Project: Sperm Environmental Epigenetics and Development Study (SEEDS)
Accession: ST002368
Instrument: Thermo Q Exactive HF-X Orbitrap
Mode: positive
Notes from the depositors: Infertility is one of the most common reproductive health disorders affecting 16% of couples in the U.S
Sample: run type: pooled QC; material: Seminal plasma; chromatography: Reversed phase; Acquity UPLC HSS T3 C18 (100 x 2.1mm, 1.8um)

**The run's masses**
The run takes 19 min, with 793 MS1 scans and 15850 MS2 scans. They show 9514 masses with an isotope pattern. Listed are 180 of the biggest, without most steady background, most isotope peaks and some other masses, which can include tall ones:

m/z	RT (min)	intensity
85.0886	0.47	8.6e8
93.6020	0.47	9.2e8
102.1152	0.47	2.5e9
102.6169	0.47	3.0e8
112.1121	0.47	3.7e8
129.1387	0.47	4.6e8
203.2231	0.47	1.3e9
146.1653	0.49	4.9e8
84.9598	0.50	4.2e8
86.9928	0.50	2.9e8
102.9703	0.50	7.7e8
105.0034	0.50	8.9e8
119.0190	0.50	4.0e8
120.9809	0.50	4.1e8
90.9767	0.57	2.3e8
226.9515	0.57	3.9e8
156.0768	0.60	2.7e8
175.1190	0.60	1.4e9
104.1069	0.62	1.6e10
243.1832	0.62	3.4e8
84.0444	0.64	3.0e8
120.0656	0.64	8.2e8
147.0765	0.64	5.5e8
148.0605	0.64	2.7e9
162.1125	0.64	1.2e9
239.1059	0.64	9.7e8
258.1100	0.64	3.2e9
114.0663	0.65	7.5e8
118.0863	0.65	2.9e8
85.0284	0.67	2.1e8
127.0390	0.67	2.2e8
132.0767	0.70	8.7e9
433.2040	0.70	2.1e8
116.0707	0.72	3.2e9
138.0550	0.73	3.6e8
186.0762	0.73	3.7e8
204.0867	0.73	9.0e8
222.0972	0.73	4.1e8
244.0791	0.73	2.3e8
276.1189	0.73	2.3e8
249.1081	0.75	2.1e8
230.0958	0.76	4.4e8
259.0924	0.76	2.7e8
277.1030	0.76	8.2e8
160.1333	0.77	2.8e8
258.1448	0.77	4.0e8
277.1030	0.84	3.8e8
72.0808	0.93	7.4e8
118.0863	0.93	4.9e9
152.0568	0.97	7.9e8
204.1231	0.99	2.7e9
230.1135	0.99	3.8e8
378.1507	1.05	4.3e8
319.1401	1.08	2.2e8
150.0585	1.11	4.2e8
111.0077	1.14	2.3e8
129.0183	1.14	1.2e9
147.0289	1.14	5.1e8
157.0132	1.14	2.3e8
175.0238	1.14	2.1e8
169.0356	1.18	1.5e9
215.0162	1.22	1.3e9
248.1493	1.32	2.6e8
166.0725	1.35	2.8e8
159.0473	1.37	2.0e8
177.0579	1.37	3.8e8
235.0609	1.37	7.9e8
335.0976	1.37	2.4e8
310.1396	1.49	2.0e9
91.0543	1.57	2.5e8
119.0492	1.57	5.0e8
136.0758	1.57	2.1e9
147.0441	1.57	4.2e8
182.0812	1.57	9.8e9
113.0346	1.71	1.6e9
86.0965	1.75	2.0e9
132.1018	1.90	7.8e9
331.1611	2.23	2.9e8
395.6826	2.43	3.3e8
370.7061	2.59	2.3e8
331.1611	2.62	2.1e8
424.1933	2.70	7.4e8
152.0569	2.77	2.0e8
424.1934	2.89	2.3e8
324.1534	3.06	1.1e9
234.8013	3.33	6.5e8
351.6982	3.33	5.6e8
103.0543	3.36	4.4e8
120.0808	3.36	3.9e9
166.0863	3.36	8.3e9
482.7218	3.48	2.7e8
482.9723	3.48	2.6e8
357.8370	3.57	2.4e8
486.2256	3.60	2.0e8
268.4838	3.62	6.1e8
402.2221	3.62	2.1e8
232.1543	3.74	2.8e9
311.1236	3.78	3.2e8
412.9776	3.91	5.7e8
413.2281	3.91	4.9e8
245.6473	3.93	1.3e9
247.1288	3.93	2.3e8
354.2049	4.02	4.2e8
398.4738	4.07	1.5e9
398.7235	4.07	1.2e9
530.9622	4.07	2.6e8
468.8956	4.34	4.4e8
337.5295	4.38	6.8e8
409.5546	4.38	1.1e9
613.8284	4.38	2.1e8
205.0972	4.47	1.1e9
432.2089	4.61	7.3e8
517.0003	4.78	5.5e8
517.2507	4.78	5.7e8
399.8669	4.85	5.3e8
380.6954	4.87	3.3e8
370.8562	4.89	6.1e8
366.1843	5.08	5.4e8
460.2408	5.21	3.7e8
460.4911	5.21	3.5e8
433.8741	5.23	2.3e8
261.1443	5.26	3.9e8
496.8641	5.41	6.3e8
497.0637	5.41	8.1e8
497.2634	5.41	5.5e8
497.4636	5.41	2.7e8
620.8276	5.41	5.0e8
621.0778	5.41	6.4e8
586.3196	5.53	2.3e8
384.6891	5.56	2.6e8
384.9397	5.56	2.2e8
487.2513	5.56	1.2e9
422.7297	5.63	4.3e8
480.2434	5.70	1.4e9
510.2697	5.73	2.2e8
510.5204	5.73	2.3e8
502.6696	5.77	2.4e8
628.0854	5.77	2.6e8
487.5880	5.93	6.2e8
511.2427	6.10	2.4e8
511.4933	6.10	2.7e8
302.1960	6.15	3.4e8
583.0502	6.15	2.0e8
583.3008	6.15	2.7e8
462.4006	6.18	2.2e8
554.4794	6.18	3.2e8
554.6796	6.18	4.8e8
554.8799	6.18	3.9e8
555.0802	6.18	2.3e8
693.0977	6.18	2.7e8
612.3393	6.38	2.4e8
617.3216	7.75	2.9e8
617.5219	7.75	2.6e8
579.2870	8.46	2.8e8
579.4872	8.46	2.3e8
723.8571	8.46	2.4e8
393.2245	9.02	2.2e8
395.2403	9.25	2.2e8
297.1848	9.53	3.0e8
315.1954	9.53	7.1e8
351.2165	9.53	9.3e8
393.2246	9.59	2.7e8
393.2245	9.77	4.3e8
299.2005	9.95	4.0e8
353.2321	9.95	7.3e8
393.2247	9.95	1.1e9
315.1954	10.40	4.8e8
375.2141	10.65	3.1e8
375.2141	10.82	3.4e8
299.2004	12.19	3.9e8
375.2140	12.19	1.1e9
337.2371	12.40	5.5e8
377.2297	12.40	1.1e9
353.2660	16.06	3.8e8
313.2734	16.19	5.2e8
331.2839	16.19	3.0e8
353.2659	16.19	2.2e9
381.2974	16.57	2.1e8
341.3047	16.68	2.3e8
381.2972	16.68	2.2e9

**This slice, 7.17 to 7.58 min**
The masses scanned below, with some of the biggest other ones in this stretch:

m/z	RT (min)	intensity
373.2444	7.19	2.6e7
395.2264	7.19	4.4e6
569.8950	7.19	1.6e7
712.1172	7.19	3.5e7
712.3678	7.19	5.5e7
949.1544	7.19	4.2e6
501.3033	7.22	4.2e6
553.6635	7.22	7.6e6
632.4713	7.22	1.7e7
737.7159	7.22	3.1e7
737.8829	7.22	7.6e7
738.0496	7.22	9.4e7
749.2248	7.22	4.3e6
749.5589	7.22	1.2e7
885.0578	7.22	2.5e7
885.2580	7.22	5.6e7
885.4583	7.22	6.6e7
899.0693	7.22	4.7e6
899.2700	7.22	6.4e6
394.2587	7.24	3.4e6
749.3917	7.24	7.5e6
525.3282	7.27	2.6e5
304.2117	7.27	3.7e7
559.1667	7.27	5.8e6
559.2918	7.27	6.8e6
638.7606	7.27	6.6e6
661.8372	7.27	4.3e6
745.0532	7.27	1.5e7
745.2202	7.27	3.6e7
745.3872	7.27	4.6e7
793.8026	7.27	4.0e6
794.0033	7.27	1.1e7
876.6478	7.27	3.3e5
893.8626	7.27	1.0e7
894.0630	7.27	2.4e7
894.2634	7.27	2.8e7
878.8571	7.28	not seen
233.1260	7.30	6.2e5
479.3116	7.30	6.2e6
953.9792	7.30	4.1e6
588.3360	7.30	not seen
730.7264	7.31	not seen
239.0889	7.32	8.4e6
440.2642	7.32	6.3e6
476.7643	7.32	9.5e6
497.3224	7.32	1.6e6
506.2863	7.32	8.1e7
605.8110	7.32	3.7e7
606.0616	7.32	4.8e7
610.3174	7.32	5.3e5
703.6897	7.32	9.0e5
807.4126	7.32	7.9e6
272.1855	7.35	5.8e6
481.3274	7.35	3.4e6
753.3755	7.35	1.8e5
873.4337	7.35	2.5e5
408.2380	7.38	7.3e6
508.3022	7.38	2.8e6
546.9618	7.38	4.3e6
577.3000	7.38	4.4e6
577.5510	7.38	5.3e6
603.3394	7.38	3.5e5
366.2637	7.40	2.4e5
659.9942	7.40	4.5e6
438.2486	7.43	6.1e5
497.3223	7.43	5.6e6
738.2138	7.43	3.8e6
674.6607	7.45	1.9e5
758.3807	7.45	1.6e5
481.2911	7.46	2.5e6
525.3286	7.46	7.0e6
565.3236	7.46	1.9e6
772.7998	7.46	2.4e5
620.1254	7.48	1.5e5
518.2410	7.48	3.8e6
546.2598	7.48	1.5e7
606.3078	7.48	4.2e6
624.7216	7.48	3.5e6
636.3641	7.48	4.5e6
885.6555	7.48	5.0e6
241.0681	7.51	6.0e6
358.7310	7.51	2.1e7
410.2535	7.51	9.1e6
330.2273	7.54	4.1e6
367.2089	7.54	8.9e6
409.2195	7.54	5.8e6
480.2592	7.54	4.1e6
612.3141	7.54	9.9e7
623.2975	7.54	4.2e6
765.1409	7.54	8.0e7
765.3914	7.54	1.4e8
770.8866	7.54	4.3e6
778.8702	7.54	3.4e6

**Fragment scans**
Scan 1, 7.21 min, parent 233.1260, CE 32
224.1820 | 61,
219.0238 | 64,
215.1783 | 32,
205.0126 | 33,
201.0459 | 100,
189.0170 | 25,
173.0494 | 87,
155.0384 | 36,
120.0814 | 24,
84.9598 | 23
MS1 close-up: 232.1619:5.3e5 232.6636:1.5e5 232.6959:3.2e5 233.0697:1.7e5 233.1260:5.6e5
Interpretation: The ion is C11H18N2NaO2+. This ion alone may not settle the call. Some main peaks are unassigned, so the spectrum may be mixed. The spectrum may be mixed.

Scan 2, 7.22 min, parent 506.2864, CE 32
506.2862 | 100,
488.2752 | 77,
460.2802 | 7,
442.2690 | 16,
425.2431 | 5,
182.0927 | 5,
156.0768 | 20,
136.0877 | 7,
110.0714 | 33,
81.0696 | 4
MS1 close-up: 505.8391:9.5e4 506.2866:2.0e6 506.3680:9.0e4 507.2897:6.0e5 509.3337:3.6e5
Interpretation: C26H40N3O7+; most likely C26H39N3O7 as [M+H]+. No structure assigned. Estimated probability 0.80.
Fragment ions:
506.2862 C26H40N3O7+ (precursor)
488.2752 C26H38N3O6+ (H2O lost)
460.2802 C25H38N3O5+ (CH2O2 lost)
442.2690 C25H36N3O4+ (CH2O2 + H2O lost)
425.2431 C25H33N2O4+
182.0927 C8H12N3O2+
156.0768 C6H10N3O2+
136.0877 C7H10N3+
110.0714 C5H8N3+
81.0696 C6H9+

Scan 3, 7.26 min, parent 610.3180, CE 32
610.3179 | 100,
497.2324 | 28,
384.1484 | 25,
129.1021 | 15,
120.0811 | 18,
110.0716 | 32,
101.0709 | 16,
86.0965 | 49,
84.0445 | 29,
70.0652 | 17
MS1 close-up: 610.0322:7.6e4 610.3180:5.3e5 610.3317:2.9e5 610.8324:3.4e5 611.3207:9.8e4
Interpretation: C25H45N7NaO9+; most likely C25H45N7O9 as [M+Na]+. No structure assigned. This ion alone may not settle the call. Estimated probability 0.90. The spectrum may be mixed.
Fragment ions:
610.3179 C25H45N7NaO9+ (precursor)
497.2324 C19H34N6NaO8+
129.1021 C6H13N2O+
120.0811 C8H10N+
110.0716 C5H8N3+
101.0709 C4H9N2O+
86.0965 C5H12N+
84.0445 C4H6NO+
70.0652 C4H8N+

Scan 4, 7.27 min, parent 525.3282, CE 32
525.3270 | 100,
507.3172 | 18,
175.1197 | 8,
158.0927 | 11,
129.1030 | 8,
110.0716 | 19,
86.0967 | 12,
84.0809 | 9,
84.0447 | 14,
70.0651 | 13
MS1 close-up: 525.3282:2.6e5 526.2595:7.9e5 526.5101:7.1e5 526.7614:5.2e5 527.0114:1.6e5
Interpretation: Best ion formula, uncertain: C26H45N4O7+. Estimated probability 0.79.
Fragment ions:
525.3270 C26H45N4O7+ (precursor)
507.3172 C26H43N4O6+ (H2O lost)
175.1197 C6H15N4O2+
158.0927 C6H12N3O2+
129.1030 C6H13N2O+
110.0716 C5H8N3+
86.0967 C5H12N+
84.0809 C5H10N+
84.0447 C4H6NO+
70.0651 C4H8N+

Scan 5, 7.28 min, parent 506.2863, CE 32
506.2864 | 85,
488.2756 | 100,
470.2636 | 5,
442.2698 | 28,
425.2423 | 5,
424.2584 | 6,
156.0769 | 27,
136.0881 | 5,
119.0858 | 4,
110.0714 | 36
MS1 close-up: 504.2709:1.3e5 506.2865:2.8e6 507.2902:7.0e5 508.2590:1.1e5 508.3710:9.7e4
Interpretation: C26H40N3O7+; most likely C26H39N3O7 as [M+H]+. No structure assigned. Estimated probability 0.80.
Fragment ions:
506.2864 C26H40N3O7+ (precursor)
488.2756 C26H38N3O6+ (H2O lost)
442.2698 C25H36N3O4+ (CH2O2 + H2O lost)
424.2584 C25H34N3O3+
156.0769 C6H10N3O2+
110.0714 C5H8N3+

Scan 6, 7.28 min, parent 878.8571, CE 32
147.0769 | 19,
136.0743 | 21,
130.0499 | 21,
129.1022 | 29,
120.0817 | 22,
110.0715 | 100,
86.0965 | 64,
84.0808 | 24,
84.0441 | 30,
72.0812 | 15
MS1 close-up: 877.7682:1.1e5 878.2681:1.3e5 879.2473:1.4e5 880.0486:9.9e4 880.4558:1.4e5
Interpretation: Low-mass fragments fit 147.0769 C5H11N2O3+, 130.0499 C5H8NO3+, 129.1022 C6H13N2O+, 110.0715 C5H8N3+, 86.0965 C5H12N+, 84.0808 C5H10N+, 84.0441 C4H6NO+, 72.0812 C4H10N+. Possible markers: 110.0715 (histidine immonium), 86.0965 (leucine or isoleucine immonium), 84.0808 (lysine or pipecolate immonium). No formula scored well. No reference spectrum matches.

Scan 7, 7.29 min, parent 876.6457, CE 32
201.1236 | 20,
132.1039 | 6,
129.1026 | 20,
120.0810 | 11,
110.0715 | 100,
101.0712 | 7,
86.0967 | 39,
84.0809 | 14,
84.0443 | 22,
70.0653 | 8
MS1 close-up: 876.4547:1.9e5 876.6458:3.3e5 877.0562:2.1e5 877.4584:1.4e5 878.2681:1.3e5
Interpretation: Low-mass fragments fit 129.1026 C6H13N2O+, 120.0810 C8H10N+, 110.0715 C5H8N3+, 101.0712 C4H9N2O+, 86.0967 C5H12N+, 84.0809 C5H10N+, 84.0443 C4H6NO+, 70.0653 C4H8N+. Possible markers: 110.0715 (histidine immonium), 86.0967 (leucine or isoleucine immonium), 84.0443 (glutamate or glutamine fragment). No formula scored well. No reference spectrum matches. The spectrum may be mixed.

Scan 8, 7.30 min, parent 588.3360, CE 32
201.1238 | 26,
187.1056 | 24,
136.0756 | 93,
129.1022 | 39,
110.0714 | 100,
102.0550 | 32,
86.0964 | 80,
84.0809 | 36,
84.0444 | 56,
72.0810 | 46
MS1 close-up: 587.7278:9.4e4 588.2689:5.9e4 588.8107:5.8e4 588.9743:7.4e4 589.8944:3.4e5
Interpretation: C25H46N7O9+; most likely C25H45N7O9 as [M+H]+. No structure assigned. Estimated probability 0.92. Class: Carboxylic acids and derivatives. This scan alone may not settle the call.
Fragment ions:
201.1238 C9H17N2O3+
136.0756 C8H10NO+
129.1022 C6H13N2O+
110.0714 C5H8N3+
102.0550 C4H8NO2+
86.0964 C5H12N+
84.0809 C5H10N+
84.0444 C4H6NO+
72.0810 C4H10N+

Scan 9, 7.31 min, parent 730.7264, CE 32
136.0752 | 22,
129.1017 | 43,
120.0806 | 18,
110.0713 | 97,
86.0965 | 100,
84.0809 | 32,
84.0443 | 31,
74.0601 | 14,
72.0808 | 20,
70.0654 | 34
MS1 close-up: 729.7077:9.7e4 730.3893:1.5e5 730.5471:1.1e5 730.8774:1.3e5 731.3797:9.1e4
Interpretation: Low-mass fragments fit 120.0806 C8H10N+, 110.0713 C5H8N3+, 86.0965 C5H12N+, 84.0809 C5H10N+, 84.0443 C4H6NO+, 74.0601 C3H8NO+, 72.0808 C4H10N+, 70.0654 C4H8N+. Possible markers: 120.0806 (phenylalanine immonium), 110.0713 (histidine immonium), 86.0965 (leucine or isoleucine immonium). No formula scored well. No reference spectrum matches.

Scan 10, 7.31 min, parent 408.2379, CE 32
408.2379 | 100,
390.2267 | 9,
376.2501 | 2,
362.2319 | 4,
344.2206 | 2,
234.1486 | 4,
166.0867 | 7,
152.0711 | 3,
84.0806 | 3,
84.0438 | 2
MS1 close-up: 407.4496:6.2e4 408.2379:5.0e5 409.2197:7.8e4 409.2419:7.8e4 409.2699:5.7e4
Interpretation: C22H34NO6+; most likely C22H33NO6 as [M+H]+. No structure assigned. Estimated probability 0.73.
Fragment ions:
408.2379 C22H34NO6+ (precursor)
390.2267 C22H32NO5+ (H2O lost)
362.2319 C21H32NO4+ (CH2O2 lost)
234.1486 C14H20NO2+
166.0867 C9H12NO2+
152.0711 C8H10NO2+
84.0806 C5H10N+
84.0438 C4H6NO+

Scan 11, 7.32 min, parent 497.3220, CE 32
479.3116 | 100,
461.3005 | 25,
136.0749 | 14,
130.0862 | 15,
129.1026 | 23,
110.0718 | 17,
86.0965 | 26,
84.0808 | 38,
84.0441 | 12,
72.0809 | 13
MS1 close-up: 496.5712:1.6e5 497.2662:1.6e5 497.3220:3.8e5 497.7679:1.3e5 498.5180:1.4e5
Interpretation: Mass differences fit H2O to 479.3116. Low-mass fragments fit 130.0862 C6H12NO2+, 129.1026 C6H13N2O+, 110.0718 C5H8N3+, 86.0965 C5H12N+, 84.0808 C5H10N+, 84.0441 C4H6NO+, 72.0809 C4H10N+. Possible markers: 110.0718 (histidine immonium), 86.0965 (leucine or isoleucine immonium), 84.0808 (lysine or pipecolate immonium). No formula scored well. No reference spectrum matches. The spectrum may be mixed.

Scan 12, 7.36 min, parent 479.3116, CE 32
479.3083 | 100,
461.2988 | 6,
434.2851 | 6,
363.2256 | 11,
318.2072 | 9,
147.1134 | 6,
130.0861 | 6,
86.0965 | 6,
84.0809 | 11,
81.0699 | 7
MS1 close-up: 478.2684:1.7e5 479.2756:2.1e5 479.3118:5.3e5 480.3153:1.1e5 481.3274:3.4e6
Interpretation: Low-mass fragments fit 147.1134 C6H15N2O2+, 130.0861 C6H12NO2+, 86.0965 C5H12N+, 84.0809 C5H10N+, 81.0699 C6H9+. Possible markers: 86.0965 (leucine or isoleucine immonium), 84.0809 (lysine or pipecolate immonium). No formula scored well. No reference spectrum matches.

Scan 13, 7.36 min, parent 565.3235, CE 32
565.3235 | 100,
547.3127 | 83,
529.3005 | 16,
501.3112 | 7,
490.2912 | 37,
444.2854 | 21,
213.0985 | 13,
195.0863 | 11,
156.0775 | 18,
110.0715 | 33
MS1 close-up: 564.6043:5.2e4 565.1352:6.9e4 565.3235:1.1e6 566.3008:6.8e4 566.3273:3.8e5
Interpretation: Best ion formula, uncertain: C28H45N4O8+. Estimated probability 0.63.
Fragment ions:
565.3235 C28H45N4O8+ (precursor)
547.3127 C28H43N4O7+ (H2O lost)
490.2912 C26H40N3O6+ (C2H5NO2 lost)
444.2854 C25H38N3O4+
213.0985 C8H13N4O3+
195.0863 C7H15O6+
156.0775 C6H10N3O2+
110.0715 C5H8N3+

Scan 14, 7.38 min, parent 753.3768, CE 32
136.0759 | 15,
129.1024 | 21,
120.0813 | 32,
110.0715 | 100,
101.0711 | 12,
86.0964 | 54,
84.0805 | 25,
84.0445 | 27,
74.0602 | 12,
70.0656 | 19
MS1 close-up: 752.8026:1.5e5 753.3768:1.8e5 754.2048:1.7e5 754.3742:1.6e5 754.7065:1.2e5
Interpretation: Low-mass fragments fit 136.0759 C8H10NO+, 129.1024 C6H13N2O+, 120.0813 C8H10N+, 110.0715 C5H8N3+, 101.0711 C4H9N2O+, 86.0964 C5H12N+, 84.0805 C5H10N+, 84.0445 C4H6NO+, 74.0602 C3H8NO+, 70.0656 C4H8N+. Possible markers: 136.0759 (tyrosine immonium), 120.0813 (phenylalanine immonium), 110.0715 (histidine immonium). No formula scored well. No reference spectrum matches. The spectrum may be mixed.

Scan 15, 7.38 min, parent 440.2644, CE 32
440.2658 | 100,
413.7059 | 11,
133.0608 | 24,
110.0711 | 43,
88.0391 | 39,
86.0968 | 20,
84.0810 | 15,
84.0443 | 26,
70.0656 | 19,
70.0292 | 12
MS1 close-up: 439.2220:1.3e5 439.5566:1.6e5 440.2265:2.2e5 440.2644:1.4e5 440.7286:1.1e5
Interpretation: The ion is C23H38NO7+. This scan alone may not settle the call. Estimated probability 0.91. The spectrum may be mixed.
Fragment ions:
440.2658 C23H38NO7+ (precursor)
88.0391 C3H6NO2+
86.0968 C5H12N+
84.0810 C5H10N+
84.0443 C4H6NO+
70.0656 C4H8N+
70.0292 C3H4NO+

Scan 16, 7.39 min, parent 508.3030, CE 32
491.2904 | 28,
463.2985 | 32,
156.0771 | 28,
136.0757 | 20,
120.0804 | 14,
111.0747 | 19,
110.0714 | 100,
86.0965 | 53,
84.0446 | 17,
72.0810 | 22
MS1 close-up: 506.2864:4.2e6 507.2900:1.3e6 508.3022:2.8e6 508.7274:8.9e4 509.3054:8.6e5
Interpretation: C26H42N3O7+; most likely C26H41N3O7 as [M+H]+. No structure assigned. This scan alone may not settle the call. Estimated probability 0.73.
Fragment ions:
156.0771 C6H10N3O2+
136.0757 C8H10NO+
120.0804 C8H10N+
110.0714 C5H8N3+
86.0965 C5H12N+
84.0446 C4H6NO+
72.0810 C4H10N+

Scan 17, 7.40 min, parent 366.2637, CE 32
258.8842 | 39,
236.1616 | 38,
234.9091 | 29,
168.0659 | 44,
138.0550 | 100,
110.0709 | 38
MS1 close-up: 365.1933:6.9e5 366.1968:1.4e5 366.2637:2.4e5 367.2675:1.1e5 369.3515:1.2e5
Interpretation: Best ion formula, uncertain: C21H36NO4+. Estimated probability 0.51.
Fragment ions:
168.0659 C8H10NO3+
138.0550 C7H8NO2+

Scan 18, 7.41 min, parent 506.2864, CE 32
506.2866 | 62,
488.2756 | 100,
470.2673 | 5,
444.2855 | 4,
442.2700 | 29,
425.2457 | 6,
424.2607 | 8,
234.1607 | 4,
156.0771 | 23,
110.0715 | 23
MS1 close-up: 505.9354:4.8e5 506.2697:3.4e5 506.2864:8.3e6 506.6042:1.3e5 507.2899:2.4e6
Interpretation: C26H40N3O7+; most likely C26H39N3O7 as [M+H]+. No structure assigned. Estimated probability 0.80.
Fragment ions:
506.2866 C26H40N3O7+ (precursor)
488.2756 C26H38N3O6+ (H2O lost)
444.2855 C25H38N3O4+ (CH2O3 lost)
442.2700 C25H36N3O4+ (CH2O2 + H2O lost)
424.2607 C25H34N3O3+
156.0771 C6H10N3O2+
110.0715 C5H8N3+

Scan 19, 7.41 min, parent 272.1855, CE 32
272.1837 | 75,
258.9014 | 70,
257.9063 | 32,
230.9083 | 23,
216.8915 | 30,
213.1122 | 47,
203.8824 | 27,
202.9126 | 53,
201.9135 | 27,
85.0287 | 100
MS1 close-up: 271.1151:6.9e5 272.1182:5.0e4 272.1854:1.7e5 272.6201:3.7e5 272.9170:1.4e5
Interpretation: Mass differences fit C3H9N to 213.1122. Low-mass fragments fit 85.0287 C4H5O2+. No formula scored well. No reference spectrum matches. The spectrum may be mixed.

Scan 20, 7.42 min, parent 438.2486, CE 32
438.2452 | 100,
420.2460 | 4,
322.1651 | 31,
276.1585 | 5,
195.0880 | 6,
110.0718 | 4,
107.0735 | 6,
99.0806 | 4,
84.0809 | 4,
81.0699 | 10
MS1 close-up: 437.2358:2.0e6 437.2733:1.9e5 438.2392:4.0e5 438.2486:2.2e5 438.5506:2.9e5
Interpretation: Low-mass fragments fit 110.0718 C5H8N3+, 99.0806 C6H11O+, 84.0809 C5H10N+, 81.0699 C6H9+. No formula scored well. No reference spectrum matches. The spectrum may be mixed.

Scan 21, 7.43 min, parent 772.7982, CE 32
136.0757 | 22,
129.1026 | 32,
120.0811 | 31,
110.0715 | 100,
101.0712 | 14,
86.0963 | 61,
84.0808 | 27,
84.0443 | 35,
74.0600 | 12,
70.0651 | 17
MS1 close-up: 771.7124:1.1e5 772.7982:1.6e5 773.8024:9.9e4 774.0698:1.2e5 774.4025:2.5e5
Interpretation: Low-mass fragments fit 136.0757 C8H10NO+, 129.1026 C6H13N2O+, 120.0811 C8H10N+, 110.0715 C5H8N3+, 101.0712 C4H9N2O+, 86.0963 C5H12N+, 84.0808 C5H10N+, 84.0443 C4H6NO+, 74.0600 C3H8NO+, 70.0651 C4H8N+. Possible markers: 136.0757 (tyrosine immonium), 120.0811 (phenylalanine immonium), 110.0715 (histidine immonium). No formula scored well. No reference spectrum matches. The spectrum may be mixed.

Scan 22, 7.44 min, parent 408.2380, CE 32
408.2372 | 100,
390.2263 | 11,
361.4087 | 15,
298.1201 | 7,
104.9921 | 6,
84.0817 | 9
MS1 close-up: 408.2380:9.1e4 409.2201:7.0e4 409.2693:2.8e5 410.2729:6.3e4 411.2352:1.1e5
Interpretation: Best ion formula, uncertain: C22H34NO6+.

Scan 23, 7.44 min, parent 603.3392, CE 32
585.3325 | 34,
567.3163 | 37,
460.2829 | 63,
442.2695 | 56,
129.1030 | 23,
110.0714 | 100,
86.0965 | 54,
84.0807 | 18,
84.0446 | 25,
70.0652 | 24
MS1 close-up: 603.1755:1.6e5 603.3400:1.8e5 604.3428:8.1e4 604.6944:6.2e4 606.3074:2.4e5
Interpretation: Low-mass fragments fit 110.0714 C5H8N3+, 86.0965 C5H12N+, 84.0807 C5H10N+, 84.0446 C4H6NO+, 70.0652 C4H8N+. Possible markers: 110.0714 (histidine immonium), 86.0965 (leucine or isoleucine immonium), 84.0807 (lysine or pipecolate immonium). Formula candidates: C31H47N4O8+, score 0.33. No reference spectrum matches. The spectrum may be mixed.

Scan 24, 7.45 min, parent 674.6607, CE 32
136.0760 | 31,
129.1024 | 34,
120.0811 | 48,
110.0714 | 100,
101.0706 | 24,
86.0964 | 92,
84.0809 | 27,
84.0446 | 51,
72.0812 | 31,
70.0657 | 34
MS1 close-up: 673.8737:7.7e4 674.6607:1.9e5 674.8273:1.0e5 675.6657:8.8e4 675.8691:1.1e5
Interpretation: Low-mass fragments fit 136.0760 C8H10NO+, 129.1024 C6H13N2O+, 120.0811 C8H10N+, 110.0714 C5H8N3+, 101.0706 C4H9N2O+, 86.0964 C5H12N+, 84.0809 C5H10N+, 84.0446 C4H6NO+, 72.0812 C4H10N+, 70.0657 C4H8N+. Possible markers: 136.0760 (tyrosine immonium), 120.0811 (phenylalanine immonium), 110.0714 (histidine immonium). No formula scored well. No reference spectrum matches. The spectrum may be mixed.

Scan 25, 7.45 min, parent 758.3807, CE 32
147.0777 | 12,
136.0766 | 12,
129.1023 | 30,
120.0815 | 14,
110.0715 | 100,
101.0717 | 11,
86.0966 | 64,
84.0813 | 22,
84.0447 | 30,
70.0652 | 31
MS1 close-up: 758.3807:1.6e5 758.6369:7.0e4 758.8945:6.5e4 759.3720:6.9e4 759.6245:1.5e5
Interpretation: Low-mass fragments fit 129.1023 C6H13N2O+, 110.0715 C5H8N3+, 86.0966 C5H12N+, 84.0813 C5H10N+, 84.0447 C4H6NO+, 70.0652 C4H8N+. Possible markers: 110.0715 (histidine immonium), 86.0966 (leucine or isoleucine immonium), 84.0813 (lysine or pipecolate immonium). No formula scored well. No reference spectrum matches. The spectrum may be mixed.

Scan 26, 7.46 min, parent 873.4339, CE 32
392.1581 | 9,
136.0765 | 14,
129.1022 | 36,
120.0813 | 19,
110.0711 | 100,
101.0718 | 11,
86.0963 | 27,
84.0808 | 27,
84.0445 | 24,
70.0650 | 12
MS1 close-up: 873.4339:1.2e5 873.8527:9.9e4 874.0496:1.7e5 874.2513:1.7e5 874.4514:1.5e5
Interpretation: Low-mass fragments fit 129.1022 C6H13N2O+, 120.0813 C8H10N+, 110.0711 C5H8N3+, 86.0963 C5H12N+, 84.0808 C5H10N+, 84.0445 C4H6NO+, 70.0650 C4H8N+. Possible markers: 120.0813 (phenylalanine immonium), 110.0711 (histidine immonium), 86.0963 (leucine or isoleucine immonium). No formula scored well. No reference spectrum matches. The spectrum may be mixed.

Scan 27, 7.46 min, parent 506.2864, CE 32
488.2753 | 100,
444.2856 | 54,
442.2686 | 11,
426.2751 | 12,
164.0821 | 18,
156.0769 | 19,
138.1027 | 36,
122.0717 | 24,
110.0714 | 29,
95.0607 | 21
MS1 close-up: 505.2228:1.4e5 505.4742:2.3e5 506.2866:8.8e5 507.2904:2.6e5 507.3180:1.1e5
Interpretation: C26H40N3O7+; most likely C26H39N3O7 as [M+H]+. No structure assigned. Estimated probability 0.77.
Fragment ions:
488.2753 C26H38N3O6+ (H2O lost)
444.2856 C25H38N3O4+ (CH2O3 lost)
442.2686 C22H38N2O7+•
426.2751 C25H36N3O3+ (CH4O4 lost)
164.0821 C8H10N3O+
156.0769 C6H10N3O2+
138.1027 C7H12N3+
122.0717 C6H8N3+
110.0714 C5H8N3+
95.0607 C5H7N2+

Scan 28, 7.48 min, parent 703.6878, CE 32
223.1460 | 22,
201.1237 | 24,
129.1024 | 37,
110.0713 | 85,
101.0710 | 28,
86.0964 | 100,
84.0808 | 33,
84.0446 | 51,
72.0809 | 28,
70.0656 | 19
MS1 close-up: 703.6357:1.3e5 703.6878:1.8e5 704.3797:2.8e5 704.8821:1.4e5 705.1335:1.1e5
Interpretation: Low-mass fragments fit 129.1024 C6H13N2O+, 110.0713 C5H8N3+, 101.0710 C4H9N2O+, 86.0964 C5H12N+, 84.0808 C5H10N+, 84.0446 C4H6NO+, 72.0809 C4H10N+, 70.0656 C4H8N+. Possible markers: 110.0713 (histidine immonium), 86.0964 (leucine or isoleucine immonium), 84.0808 (lysine or pipecolate immonium). No formula scored well. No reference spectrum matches. The spectrum may be mixed.

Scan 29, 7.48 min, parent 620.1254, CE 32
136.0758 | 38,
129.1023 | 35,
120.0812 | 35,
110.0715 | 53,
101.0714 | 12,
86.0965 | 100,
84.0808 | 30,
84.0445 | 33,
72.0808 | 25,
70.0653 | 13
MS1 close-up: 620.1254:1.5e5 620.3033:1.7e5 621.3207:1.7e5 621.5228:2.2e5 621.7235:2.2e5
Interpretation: Low-mass fragments fit 136.0758 C8H10NO+, 129.1023 C6H13N2O+, 120.0812 C8H10N+, 110.0715 C5H8N3+, 101.0714 C4H9N2O+, 86.0965 C5H12N+, 84.0808 C5H10N+, 84.0445 C4H6NO+, 72.0808 C4H10N+, 70.0653 C4H8N+. Possible markers: 136.0758 (tyrosine immonium), 120.0812 (phenylalanine immonium), 110.0715 (histidine immonium). No formula scored well. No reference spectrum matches. The spectrum may be mixed.

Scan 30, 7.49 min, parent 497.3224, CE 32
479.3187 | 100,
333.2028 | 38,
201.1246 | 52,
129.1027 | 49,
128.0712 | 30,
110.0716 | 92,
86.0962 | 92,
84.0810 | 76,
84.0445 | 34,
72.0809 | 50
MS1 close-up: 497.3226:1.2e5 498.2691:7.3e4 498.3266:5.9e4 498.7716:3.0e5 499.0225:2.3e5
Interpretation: Best ion formula, uncertain: C26H45N2O7+. This scan alone may not settle the call. Estimated probability 0.81. The spectrum may be mixed.
Fragment ions:
333.2028 C15H29N2O6+
129.1027 C6H13N2O+
128.0712 C6H10NO2+
86.0962 C5H12N+
84.0810 C5H10N+
84.0445 C4H6NO+
72.0809 C4H10N+

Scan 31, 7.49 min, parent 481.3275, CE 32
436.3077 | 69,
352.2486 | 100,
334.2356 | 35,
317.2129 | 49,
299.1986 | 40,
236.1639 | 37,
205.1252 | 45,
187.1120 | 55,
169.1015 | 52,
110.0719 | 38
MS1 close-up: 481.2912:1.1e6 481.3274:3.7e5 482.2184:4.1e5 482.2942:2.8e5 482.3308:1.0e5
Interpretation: The ion is C26H45N2O6+. This scan alone may not settle the call. Estimated probability 0.95. The spectrum may be mixed.
Fragment ions:
436.3077 C25H42NO5+ (CH3NO lost)
352.2486 C20H34NO4+
236.1639 C14H22NO2+
187.1120 C13H15O+
169.1015 C13H13+

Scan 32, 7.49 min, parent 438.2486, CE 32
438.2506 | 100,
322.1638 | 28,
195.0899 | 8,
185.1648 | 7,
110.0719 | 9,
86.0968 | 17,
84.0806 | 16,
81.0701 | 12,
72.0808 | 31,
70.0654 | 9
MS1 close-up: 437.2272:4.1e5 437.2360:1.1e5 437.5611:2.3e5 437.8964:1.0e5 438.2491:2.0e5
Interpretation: The ion is C23H36NO7+. This scan alone may not settle the call. Estimated probability 0.96. The spectrum may be mixed.
Fragment ions:
438.2506 C23H36NO7+ (precursor)
195.0899 C10H13NO3+•
86.0968 C5H12N+
84.0806 C5H10N+
81.0701 C6H9+
72.0808 C4H10N+
70.0654 C4H8N+

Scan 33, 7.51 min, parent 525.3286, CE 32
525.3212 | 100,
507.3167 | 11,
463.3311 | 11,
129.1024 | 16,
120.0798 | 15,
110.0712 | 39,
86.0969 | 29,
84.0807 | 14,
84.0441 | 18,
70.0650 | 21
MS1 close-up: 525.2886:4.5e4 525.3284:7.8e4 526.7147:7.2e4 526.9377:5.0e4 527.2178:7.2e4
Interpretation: Formula candidates: C26H45N4O7+, score 0.53. If right, neutral C26H44N4O7, [M+H]+. Assuming C26H45N4O7+: peaks explained: 507.3167 C26H43N4O6+, 129.1024 C6H13N2O+, 110.0712 C5H8N3+, 86.0969 C5H12N+, 84.0807 C5H10N+, 84.0441 C4H6NO+, 70.0650 C4H8N+. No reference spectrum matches. The spectrum may be mixed.

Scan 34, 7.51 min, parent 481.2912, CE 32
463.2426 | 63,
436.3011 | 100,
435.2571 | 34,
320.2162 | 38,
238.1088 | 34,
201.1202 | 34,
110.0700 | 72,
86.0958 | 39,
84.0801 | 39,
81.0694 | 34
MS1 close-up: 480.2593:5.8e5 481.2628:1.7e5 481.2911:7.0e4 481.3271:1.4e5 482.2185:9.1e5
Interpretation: Best ion formula, uncertain: C25H41N2O7+. This scan alone may not settle the call. The spectrum may be mixed.

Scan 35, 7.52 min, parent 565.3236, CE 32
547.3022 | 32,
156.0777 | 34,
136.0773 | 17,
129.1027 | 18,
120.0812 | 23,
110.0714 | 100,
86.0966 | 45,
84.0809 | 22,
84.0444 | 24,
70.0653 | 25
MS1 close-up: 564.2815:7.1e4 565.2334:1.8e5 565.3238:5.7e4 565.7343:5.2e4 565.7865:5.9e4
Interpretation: Low-mass fragments fit 129.1027 C6H13N2O+, 120.0812 C8H10N+, 110.0714 C5H8N3+, 86.0966 C5H12N+, 84.0809 C5H10N+, 84.0444 C4H6NO+, 70.0653 C4H8N+. Possible markers: 120.0812 (phenylalanine immonium), 110.0714 (histidine immonium), 86.0966 (leucine or isoleucine immonium). No formula scored well. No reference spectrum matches. The spectrum may be mixed.

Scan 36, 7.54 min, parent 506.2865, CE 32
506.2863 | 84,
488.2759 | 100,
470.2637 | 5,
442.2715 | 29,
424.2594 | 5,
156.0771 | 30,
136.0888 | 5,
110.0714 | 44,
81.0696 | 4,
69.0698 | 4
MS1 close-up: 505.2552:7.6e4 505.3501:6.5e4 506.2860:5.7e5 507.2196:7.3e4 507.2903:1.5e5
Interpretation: C26H40N3O7+; most likely C26H39N3O7 as [M+H]+. No structure assigned. Estimated probability 0.80.
Fragment ions:
506.2863 C26H40N3O7+ (precursor)
488.2759 C26H38N3O6+ (H2O lost)
470.2637 C26H36N3O5+ (2 H2O lost)
442.2715 C25H36N3O4+ (CH2O2 + H2O lost)
424.2594 C25H34N3O3+
156.0771 C6H10N3O2+
110.0714 C5H8N3+
81.0696 C6H9+

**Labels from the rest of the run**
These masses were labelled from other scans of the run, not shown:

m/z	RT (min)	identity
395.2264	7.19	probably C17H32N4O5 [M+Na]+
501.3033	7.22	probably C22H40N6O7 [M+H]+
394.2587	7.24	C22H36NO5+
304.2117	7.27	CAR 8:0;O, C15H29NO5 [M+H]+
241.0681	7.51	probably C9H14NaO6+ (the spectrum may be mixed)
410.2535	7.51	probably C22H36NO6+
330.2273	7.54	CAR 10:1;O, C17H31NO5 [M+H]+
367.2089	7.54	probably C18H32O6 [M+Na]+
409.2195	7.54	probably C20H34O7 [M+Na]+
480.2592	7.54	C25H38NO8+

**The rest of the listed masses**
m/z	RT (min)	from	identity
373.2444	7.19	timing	probably [M+H]+ of the molecule that gives 395.2264 (C17H32N4O5)
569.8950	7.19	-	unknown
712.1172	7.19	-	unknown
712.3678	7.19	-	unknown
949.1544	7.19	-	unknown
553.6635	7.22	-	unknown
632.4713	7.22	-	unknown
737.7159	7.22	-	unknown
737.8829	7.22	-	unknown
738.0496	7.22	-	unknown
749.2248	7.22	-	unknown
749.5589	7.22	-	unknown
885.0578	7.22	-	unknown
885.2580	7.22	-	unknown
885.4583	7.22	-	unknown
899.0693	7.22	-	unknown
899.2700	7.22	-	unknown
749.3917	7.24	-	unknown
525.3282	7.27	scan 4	tentatively C26H45N4O7+
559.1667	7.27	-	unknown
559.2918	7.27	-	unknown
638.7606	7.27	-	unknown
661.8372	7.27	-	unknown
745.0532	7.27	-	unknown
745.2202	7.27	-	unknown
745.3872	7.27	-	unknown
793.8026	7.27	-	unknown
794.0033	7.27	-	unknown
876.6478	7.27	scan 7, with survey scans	probably an isotope peak of 874.6523
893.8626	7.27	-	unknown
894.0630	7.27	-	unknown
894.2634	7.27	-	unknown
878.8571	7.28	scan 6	unknown
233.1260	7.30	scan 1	probably C11H18N2NaO2+ (the spectrum may be mixed)
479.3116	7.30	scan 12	unknown
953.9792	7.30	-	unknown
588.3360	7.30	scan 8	probably C25H45N7O9 [M+H]+ (not in the survey scan, so doubtful)
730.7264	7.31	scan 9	unknown
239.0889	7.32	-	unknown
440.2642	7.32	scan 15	probably C23H38NO7+ (the spectrum may be mixed)
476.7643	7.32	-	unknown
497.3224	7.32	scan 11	unknown
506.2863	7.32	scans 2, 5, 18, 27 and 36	probably C26H39N3O7 [M+H]+
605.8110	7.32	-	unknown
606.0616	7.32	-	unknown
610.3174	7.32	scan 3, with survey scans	probably an isotope peak of 609.3148, and not the ion that its scan alone suggests
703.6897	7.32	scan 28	unknown
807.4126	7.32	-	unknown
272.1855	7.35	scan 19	unknown
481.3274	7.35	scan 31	probably C26H45N2O6+ (the spectrum may be mixed)
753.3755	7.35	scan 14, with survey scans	probably an isotope peak of 751.3757
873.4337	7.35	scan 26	unknown
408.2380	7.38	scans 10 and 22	probably C22H33NO6 [M+H]+
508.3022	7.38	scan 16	probably C26H41N3O7 [M+H]+
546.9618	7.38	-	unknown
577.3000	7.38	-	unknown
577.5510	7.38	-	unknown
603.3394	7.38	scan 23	unknown
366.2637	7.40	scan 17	tentatively C21H36NO4+
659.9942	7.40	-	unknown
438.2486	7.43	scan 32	probably C23H36NO7+ (the spectrum may be mixed)
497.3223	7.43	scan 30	tentatively C26H45N2O7+ (the spectrum may be mixed)
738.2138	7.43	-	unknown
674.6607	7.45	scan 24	unknown
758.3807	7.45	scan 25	unknown
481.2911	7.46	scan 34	tentatively C25H41N2O7+ (the spectrum may be mixed)
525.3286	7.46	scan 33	unknown
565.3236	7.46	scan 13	tentatively C28H45N4O8+
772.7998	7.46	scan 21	unknown
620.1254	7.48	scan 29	unknown
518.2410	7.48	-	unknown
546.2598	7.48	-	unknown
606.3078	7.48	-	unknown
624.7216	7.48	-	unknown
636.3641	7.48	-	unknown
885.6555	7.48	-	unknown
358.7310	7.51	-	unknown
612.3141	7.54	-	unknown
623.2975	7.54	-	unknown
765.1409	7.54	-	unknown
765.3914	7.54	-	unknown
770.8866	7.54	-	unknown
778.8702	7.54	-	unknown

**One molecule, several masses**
- At 7.19 min, 2 masses probably come from one molecule, C17H32N4O5: 395.2264 [M+Na]+ and 373.2444 [M+H]+.